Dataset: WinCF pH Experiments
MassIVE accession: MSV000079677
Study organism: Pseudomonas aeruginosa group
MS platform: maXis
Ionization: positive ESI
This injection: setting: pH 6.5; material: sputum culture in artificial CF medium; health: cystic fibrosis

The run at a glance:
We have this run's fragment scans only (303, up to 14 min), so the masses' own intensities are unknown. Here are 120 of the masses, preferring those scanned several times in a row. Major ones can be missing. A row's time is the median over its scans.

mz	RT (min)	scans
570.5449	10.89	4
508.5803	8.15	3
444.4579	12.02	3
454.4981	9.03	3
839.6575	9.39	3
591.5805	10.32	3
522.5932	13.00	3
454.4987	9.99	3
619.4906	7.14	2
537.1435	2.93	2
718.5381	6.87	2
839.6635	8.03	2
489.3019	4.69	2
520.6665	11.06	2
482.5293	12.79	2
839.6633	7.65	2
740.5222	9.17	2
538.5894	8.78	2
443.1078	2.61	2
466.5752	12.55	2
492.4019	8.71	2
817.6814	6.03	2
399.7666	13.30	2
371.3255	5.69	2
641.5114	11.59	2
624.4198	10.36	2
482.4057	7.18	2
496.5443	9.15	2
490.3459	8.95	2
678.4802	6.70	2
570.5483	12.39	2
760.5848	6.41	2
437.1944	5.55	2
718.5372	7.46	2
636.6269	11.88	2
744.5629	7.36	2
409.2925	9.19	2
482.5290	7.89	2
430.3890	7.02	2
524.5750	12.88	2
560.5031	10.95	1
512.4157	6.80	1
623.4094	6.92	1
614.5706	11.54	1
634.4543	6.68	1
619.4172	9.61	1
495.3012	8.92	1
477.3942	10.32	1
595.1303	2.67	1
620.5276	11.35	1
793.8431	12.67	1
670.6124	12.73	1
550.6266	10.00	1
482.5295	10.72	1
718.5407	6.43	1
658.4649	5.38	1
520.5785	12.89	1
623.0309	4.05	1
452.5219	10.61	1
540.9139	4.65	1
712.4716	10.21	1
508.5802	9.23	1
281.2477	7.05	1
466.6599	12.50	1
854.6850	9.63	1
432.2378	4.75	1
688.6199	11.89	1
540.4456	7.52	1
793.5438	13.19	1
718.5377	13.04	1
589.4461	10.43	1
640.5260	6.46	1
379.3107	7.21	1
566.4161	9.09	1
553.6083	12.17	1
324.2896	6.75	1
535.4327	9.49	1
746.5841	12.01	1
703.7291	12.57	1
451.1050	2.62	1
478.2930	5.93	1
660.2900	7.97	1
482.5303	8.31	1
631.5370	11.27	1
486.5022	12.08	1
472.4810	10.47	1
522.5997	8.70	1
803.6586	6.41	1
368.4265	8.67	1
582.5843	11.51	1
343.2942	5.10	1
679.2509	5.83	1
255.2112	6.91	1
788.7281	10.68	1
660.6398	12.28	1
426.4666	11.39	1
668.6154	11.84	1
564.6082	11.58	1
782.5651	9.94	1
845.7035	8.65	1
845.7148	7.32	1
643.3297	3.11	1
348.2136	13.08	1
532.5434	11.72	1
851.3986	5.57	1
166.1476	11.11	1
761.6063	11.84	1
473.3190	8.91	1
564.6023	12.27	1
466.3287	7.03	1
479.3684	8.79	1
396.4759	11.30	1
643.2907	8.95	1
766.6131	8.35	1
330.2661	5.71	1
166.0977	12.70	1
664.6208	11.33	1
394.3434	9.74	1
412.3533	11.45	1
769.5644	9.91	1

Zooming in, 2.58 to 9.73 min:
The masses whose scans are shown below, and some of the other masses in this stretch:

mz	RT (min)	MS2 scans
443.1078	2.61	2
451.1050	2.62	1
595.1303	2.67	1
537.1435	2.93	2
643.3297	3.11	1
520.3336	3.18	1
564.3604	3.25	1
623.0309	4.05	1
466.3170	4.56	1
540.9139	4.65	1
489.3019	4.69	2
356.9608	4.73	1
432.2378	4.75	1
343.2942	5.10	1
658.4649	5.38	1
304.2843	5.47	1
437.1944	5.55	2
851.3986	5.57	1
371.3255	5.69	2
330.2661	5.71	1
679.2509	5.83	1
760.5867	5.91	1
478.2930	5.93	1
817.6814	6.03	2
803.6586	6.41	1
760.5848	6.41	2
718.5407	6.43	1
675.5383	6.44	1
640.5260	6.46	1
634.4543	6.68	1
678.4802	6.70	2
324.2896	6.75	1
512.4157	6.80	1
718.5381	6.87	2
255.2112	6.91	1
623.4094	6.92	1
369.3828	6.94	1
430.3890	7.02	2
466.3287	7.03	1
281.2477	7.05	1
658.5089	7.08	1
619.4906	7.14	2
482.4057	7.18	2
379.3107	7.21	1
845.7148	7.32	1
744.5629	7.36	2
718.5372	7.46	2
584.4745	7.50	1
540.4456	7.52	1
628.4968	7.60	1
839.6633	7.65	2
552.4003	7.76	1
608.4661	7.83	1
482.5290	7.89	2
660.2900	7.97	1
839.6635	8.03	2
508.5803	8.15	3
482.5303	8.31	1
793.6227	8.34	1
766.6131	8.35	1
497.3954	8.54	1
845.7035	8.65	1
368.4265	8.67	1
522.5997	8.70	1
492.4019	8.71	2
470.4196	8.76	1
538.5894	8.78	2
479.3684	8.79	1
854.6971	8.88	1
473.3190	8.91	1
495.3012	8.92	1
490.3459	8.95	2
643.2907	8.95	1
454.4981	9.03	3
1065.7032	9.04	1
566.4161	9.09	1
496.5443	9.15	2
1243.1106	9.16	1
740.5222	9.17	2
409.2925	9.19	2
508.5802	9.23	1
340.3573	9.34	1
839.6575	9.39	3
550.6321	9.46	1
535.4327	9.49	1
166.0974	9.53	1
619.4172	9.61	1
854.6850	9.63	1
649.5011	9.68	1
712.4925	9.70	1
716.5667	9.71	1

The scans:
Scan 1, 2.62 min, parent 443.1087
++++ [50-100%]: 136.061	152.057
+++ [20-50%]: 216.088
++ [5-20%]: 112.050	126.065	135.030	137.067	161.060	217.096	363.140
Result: Neutral losses: HPO3 to 363.140. By mass alone: 112.050 C4H6N3O+. No formula scored well. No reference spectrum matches.

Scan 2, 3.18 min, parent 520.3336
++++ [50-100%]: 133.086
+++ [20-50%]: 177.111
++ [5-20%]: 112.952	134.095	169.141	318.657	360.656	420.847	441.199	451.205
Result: [M+NH4]+ of C22H46O12, probably undecaethylene glycol, OCCOCCOCCOCCOCCOCCOCCOCCOCCOCCOCCO. Estimated probability 0.83.
Candidates for C22H46O12 [M+NH4]+, with the chance of each:
0.83 undecaethylene glycol, OCCOCCOCCOCCOCCOCCOCCOCCOCCOCCOCCO
0.17 none of these
Peak assignments:
133.086 C6H13O3+ (*CCOCCOCCO)
177.111 C8H17O4+ (*CCOCCOCCOCCO)

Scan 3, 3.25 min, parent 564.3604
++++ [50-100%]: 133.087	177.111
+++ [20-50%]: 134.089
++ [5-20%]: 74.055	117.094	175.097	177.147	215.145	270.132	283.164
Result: [M+NH4]+ of C24H50O13, probably dodecaethylene glycol, OCCOCCOCCOCCOCCOCCOCCOCCOCCOCCOCCOCCO.

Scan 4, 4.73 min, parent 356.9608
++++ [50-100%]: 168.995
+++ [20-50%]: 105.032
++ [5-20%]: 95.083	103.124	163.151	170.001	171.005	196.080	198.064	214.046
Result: By mass alone: 103.124 C5H15N2+. No formula scored well. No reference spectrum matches.

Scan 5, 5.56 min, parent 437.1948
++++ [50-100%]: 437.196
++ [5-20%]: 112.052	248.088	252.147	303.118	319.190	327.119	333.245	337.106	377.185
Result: Ion formula probably C24H30NaO6+. A better scan would help confirm this.

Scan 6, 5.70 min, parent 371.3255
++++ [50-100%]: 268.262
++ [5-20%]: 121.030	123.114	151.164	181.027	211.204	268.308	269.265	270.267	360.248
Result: Ion formula probably C21H43N2O3+. Estimated probability 0.81.
Peak assignments:
211.204 C14H27O+
268.262 C17H34NO+

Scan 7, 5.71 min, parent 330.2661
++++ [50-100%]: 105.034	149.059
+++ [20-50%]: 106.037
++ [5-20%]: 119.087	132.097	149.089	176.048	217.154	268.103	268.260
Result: No formula scored well. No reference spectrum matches.

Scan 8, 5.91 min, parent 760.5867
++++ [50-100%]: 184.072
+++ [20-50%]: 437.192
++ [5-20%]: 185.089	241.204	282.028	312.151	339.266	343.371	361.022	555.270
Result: Likely the lipid PC 34:1 (C42H82NO8P, [M+H]+).

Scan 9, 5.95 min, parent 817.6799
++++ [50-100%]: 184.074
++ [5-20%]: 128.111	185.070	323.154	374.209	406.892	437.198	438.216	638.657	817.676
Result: A weak lead: PC O-38:2, C46H90NO7P, [M+NH4]+. Estimated probability 0.64.
Peak assignments:
184.074 C5H15NO4P+
185.070 C11H9N2O+
817.676 C46H94N2O7P+ (precursor)

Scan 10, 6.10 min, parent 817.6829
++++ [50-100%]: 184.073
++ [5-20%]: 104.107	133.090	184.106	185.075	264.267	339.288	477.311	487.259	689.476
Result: A weak lead: SM 41:1;O3, C46H93N2O7P, [M+H]+. A better scan would help confirm this. Estimated probability 0.67.
Peak assignments:
104.107 C5H14NO+
184.073 C5H15NO4P+
264.267 C18H34N+
339.288 C21H39O3+
477.311 C23H46N2O6P+

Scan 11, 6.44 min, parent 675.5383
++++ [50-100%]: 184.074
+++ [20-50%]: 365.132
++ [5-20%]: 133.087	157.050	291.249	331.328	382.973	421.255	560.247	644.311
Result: Ion C37H76N2O6P+, likely [M+H]+ of C37H75N2O6P; structure open. A better scan would help confirm this. Estimated probability 0.84.
Peak assignments:
184.074 C5H15NO4P+

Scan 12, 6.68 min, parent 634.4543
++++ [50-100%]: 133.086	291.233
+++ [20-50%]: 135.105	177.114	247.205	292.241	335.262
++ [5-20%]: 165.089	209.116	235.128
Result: Composition C33H64NO10+; not identified further. Estimated probability 0.92.
Peak assignments:
133.086 C6H13O3+
177.114 C11H15NO+•
209.116 C12H17O3+
247.205 C17H27O+
291.233 C19H31O2+
292.241 C19H32O2+•
335.262 C24H33N+•

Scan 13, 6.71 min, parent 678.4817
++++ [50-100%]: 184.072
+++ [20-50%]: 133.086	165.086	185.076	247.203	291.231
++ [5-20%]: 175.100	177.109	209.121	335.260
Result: By mass alone: 133.086 C6H13O3+. Commonly read as 133.086 (polyethylene glycol unit), though other structures fit. No formula scored well. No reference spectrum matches.

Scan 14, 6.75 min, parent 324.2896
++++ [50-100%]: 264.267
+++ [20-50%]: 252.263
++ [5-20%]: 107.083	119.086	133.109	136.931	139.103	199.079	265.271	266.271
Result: Composition C20H38NO2+; not identified further. Estimated probability 0.97.
Peak assignments:
119.086 C9H11+
264.267 C18H34N+

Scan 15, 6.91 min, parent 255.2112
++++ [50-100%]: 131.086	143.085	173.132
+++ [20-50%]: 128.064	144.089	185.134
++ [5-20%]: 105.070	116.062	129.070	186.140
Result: Composition C19H27+; not identified further. Estimated probability 0.99.
Candidates, with the chance of each:
0.30 18-Norabieta-8,11,13-trien-4-ol, CC(C)c1ccc2c(c1)CCC1C(C)(O)CCCC21C as [M+H-H2O]+
0.06 CC1=CCCC2(C)c3ccc(C(C)C)cc3CCC12 as [M+H]+ (in silico)
0.04 CC1=CCC2(C)c3ccc(C(C)C)cc3CCC2C1 as [M+H]+
0.60 none of these
Peak assignments:
105.070 C8H9+
116.062 C9H8+•
129.070 C10H9+
131.086 C10H11+
143.085 C11H11+
173.132 C13H17+

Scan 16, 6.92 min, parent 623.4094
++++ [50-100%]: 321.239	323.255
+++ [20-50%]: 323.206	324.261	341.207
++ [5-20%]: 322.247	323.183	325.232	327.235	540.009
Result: No formula scored well. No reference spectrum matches.

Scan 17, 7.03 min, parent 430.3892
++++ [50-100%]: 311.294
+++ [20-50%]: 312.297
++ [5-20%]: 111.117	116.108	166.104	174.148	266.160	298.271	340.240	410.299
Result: Ion formula probably C25H52NO4+. Estimated probability 0.81.
Peak assignments:
111.117 C8H15+
174.148 C9H20NO2+
311.294 C20H39O2+

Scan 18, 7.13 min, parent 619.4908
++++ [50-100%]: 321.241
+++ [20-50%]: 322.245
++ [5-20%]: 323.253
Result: Ion formula probably C36H68NaO6+. Estimated probability 0.82.

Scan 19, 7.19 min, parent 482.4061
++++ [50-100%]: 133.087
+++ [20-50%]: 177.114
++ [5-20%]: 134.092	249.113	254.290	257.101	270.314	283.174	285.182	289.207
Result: Ion formula probably C25H56NO7+. The call may need more than this one scan. Estimated probability 0.66.
Peak assignments:
270.314 C18H40N+
283.174 C12H27O7+

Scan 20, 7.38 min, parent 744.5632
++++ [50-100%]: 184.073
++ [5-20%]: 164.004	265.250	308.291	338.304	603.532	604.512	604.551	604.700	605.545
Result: A weak lead: SM 35:4;O3, C40H75N2O7P, [M+NH4]+. A better scan would help confirm this. Estimated probability 0.51.
Peak assignments:
184.073 C5H15NO4P+
338.304 C21H40NO2+

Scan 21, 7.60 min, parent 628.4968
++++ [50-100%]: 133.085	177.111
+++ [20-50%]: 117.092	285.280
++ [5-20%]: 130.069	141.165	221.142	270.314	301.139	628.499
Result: Ion C32H70NO10+, likely [M+NH4]+ of C32H66O10; structure open.

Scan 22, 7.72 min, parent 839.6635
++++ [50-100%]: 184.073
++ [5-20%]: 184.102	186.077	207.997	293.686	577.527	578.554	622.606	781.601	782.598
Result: A weak lead: PC O-40:5, C48H88NO7P, [M+NH4]+. Estimated probability 0.57.
Peak assignments:
184.073 C5H15NO4P+
781.601 C45H84NO7P+•

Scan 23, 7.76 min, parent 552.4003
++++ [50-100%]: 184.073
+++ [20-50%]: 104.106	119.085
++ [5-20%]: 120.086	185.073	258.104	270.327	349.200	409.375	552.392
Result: Ion formula probably C28H59NO7P+. Estimated probability 0.64.
Peak assignments:
104.106 C5H14NO+
119.085 C9H11+
184.073 C5H15NO4P+

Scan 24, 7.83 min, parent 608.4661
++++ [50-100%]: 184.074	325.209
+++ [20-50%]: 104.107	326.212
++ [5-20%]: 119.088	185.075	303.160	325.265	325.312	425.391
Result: [M+H]+ of LPC 24:0, C32H66NO7P (rule-based lipid annotation).
Peak assignments:
104.107 C5H14NO+
184.074 C5H15NO4P+

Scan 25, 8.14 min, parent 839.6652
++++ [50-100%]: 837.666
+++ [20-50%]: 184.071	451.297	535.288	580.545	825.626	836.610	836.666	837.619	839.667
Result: Ion formula probably C48H92N2O7P+.

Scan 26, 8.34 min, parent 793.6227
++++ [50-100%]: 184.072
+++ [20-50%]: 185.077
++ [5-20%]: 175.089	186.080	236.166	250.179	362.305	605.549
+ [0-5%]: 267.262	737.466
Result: Likely the lipid SM 41:5;O2 (C46H85N2O6P, [M+H]+). Estimated probability 0.74.
Peak assignments:
184.072 C5H15NO4P+
250.179 C15H24NO2+
362.305 C23H40NO2+

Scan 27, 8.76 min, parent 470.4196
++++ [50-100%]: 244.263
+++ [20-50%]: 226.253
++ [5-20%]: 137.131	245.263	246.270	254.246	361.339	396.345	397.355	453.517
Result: Composition C28H56NO4+; not identified further. Estimated probability 0.94.
Peak assignments:
226.253 C15H32N+
244.263 C15H34NO+
254.246 C16H32NO+
396.345 C24H46NO3+

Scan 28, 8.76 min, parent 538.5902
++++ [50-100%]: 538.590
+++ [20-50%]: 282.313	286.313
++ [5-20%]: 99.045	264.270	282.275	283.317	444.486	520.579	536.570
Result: Ion formula probably C36H76NO+. A better scan would help confirm this.

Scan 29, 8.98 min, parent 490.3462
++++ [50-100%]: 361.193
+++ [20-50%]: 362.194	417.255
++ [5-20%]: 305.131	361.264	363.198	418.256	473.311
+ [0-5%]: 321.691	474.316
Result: Ion formula probably C29H49NO3P+. Estimated probability 0.52.
Candidates for C29H45O3P [M+NH4]+, with the chance of each:
0.24 CC(C)(C)c1ccc(OP(C)(=O)Oc2ccc(C(C)(C)C)cc2C(C)(C)C)c(C(C)(C)C)c1
0.07 bis(2,4-ditert-butylphenyl) methyl phosphite, COP(Oc1ccc(C(C)(C)C)cc1C(C)(C)C)Oc1ccc(C(C)(C)C)cc1C(C)(C)C
0.69 none of these
Peak assignments:
305.131 C17H22O3P+
361.193 C21H30O3P+
417.255 C25H38O3P+

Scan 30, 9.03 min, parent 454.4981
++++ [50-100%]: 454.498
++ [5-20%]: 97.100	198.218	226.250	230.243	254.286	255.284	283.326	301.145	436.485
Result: Ion formula probably C30H64NO+.

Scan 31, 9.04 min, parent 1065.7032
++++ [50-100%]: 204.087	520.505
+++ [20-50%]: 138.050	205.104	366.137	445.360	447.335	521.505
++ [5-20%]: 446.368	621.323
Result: Ion formula probably C54H101N2O18+. Estimated probability 0.74.
Candidates for C54H100N2O18 [M+H]+, with the chance of each:
0.19 GA2 d18:1/16:0, CCCCCCCCCCCCCC=CC(O)C(COC1OC(CO)C(OC2OC(CO)C(OC3OC(CO)C(O)C(O)C3NC(C)=O)C(O)C2O)C(O)C1O)NC(=O)CCCCCCCCCCCCCCC
0.11 GA2 d18:0/16:1, CCCCCCCCCC=CCCCCC(=O)NC(COC1OC(CO)C(OC2OC(CO)C(OC3OC(CO)C(O)C(O)C3NC(C)=O)C(O)C2O)C(O)C1O)C(O)CCCCCCCCCCCCCCC
0.08 GA2 d20:0/14:1, CCCCC=CCCCCCCCC(=O)NC(COC1OC(CO)C(OC2OC(CO)C(OC3OC(CO)C(O)C(O)C3NC(C)=O)C(O)C2O)C(O)C1O)C(O)CCCCCCCCCCCCCCCCC
0.05 CCCCCCCCCCCCCC=CC(O)C(COC1OC(CO)C(OC2OC(CO)C(O)C(OC3OC(CO)C(O)C(O)C3NC(C)=O)C2O)C(O)C1O)NC(=O)CCCCCCCCCCCCCCC
0.57 none of these
Peak assignments:
204.087 C8H14NO5+
445.360 C24H49N2O5+
446.368 C31H46N2+•
447.335 C30H43N2O+
621.323 C28H49N2O13+

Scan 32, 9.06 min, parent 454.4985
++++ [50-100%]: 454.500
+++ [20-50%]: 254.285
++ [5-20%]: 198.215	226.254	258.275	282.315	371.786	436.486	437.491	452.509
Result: Ion formula probably C30H64NO+.

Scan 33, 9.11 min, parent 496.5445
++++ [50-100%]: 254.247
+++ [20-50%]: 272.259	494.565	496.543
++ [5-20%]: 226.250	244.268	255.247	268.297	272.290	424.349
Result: Ion formula probably C33H70NO+. A better scan would help confirm this. Much of the strong signal is not assigned to this ion.

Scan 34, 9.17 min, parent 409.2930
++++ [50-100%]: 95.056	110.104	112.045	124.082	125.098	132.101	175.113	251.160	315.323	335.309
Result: No formula scored well. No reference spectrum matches.

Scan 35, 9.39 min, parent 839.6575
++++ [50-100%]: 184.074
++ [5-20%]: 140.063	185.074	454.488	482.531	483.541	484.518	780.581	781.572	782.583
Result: A weak lead: PC O-40:5, C48H88NO7P, [M+NH4]+. A better scan would help confirm this. Estimated probability 0.67.
Peak assignments:
482.531 C32H68NO+

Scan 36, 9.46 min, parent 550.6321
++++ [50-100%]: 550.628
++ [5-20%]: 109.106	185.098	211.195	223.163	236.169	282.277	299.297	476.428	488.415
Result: Ion formula probably C38H80N+. A better scan would help confirm this.

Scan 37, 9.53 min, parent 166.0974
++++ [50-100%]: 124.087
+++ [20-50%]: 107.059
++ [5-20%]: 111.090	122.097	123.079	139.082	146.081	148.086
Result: Ion C8H12N3O+, likely [M+H]+ of C8H11N3O; structure open. Estimated probability 0.96.
Peak assignments:
124.087 C6H10N3+
148.086 C8H10N3+

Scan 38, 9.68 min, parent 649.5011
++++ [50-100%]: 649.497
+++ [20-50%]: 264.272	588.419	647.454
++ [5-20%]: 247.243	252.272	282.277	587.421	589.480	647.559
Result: Neutral losses: C2H4O2 to 589.480. No formula scored well. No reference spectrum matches.

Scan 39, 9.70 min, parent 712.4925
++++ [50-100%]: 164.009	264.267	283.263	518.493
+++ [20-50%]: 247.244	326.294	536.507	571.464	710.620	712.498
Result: A weak lead: PE 34:4, C39H70NO8P, [M+H]+. A better scan would help confirm this. Estimated probability 0.65.
Peak assignments:
164.009 C4H7NO4P+
264.267 C18H34N+
283.263 C18H35O2+
518.493 C34H64NO2+
712.498 C39H71NO8P+ (precursor)

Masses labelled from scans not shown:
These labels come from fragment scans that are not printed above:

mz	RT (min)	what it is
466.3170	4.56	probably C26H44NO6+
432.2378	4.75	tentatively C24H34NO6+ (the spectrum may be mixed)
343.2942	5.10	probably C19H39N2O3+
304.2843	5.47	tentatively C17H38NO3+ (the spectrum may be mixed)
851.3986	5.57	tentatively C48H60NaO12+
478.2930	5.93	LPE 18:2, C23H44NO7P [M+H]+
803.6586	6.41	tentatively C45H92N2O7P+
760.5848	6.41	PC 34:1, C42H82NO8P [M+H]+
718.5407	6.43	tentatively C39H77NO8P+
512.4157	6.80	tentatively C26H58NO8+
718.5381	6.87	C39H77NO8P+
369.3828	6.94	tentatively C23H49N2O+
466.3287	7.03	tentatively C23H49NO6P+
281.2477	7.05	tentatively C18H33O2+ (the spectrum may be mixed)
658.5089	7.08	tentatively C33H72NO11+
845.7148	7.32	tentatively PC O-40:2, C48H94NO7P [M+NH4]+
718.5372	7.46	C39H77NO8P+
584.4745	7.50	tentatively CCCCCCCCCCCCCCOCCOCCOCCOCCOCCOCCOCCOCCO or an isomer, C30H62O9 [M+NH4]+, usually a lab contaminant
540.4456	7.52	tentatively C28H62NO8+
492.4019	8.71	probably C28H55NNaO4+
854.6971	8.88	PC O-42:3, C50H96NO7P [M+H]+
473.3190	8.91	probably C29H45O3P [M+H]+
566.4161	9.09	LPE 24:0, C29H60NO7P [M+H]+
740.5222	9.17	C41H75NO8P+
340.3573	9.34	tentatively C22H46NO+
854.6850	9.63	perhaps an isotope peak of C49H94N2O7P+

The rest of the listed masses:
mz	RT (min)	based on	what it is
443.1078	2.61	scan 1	no label
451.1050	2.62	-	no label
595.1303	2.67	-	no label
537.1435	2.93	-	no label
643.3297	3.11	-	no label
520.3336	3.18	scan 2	likely undecaethylene glycol, C22H46O12 [M+NH4]+, usually a lab contaminant
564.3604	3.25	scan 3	likely dodecaethylene glycol, C24H50O13 [M+NH4]+, usually a lab contaminant
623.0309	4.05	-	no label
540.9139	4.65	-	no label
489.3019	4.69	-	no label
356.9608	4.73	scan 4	no label
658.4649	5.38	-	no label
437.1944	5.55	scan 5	tentatively C24H30NaO6+
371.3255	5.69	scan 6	tentatively C21H43N2O3+
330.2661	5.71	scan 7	no label
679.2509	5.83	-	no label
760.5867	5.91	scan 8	likely PC 34:1, C42H82NO8P [M+H]+
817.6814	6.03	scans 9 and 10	tentatively PC O-38:2, C46H90NO7P [M+NH4]+
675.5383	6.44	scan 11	probably C37H75N2O6P [M+H]+
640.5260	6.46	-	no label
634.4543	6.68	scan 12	C33H64NO10+
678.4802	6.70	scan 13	no label
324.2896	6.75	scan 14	C20H38NO2+
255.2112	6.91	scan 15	C19H27+
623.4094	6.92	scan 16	no label
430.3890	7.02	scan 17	tentatively C25H52NO4+
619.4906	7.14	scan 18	tentatively C36H68NaO6+
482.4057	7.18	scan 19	tentatively C25H56NO7+
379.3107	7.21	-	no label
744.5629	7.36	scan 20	tentatively SM 35:4;O3, C40H75N2O7P [M+NH4]+
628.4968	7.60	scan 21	probably C32H66O10 [M+NH4]+
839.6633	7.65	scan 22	tentatively PC O-40:5, C48H88NO7P [M+NH4]+
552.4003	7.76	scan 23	tentatively C28H59NO7P+
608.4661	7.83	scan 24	LPC 24:0, C32H66NO7P [M+H]+
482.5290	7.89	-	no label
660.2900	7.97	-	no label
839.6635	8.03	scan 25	tentatively C48H92N2O7P+
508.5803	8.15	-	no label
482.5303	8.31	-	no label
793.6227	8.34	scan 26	likely SM 41:5;O2, C46H85N2O6P [M+H]+
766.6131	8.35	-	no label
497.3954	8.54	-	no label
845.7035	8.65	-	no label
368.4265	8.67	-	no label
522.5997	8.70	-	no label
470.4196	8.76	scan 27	C28H56NO4+
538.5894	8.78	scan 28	tentatively C36H76NO+
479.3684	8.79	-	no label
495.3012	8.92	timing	probably [M+Na]+ of the molecule that gives 473.3190 (C29H45O3P)
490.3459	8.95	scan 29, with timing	probably [M+NH4]+ of the molecule that gives 473.3190 (C29H45O3P)
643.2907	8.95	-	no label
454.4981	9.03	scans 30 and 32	tentatively C30H64NO+
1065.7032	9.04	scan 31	tentatively C54H101N2O18+
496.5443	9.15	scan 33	tentatively C33H70NO+ (the spectrum may be mixed)
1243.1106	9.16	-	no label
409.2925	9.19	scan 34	no label
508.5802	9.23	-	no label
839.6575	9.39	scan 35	tentatively PC O-40:5, C48H88NO7P [M+NH4]+
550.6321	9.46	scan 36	tentatively C38H80N+
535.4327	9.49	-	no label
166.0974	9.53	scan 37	probably C8H11N3O [M+H]+
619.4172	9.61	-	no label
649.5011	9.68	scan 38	no label
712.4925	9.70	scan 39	tentatively PE 34:4, C39H70NO8P [M+H]+
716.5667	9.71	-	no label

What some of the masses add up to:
- At 8.91 min, 3 masses probably come from one molecule, C29H45O3P: 473.3190 [M+H]+, 495.3012 [M+Na]+ and 490.3459 [M+NH4]+.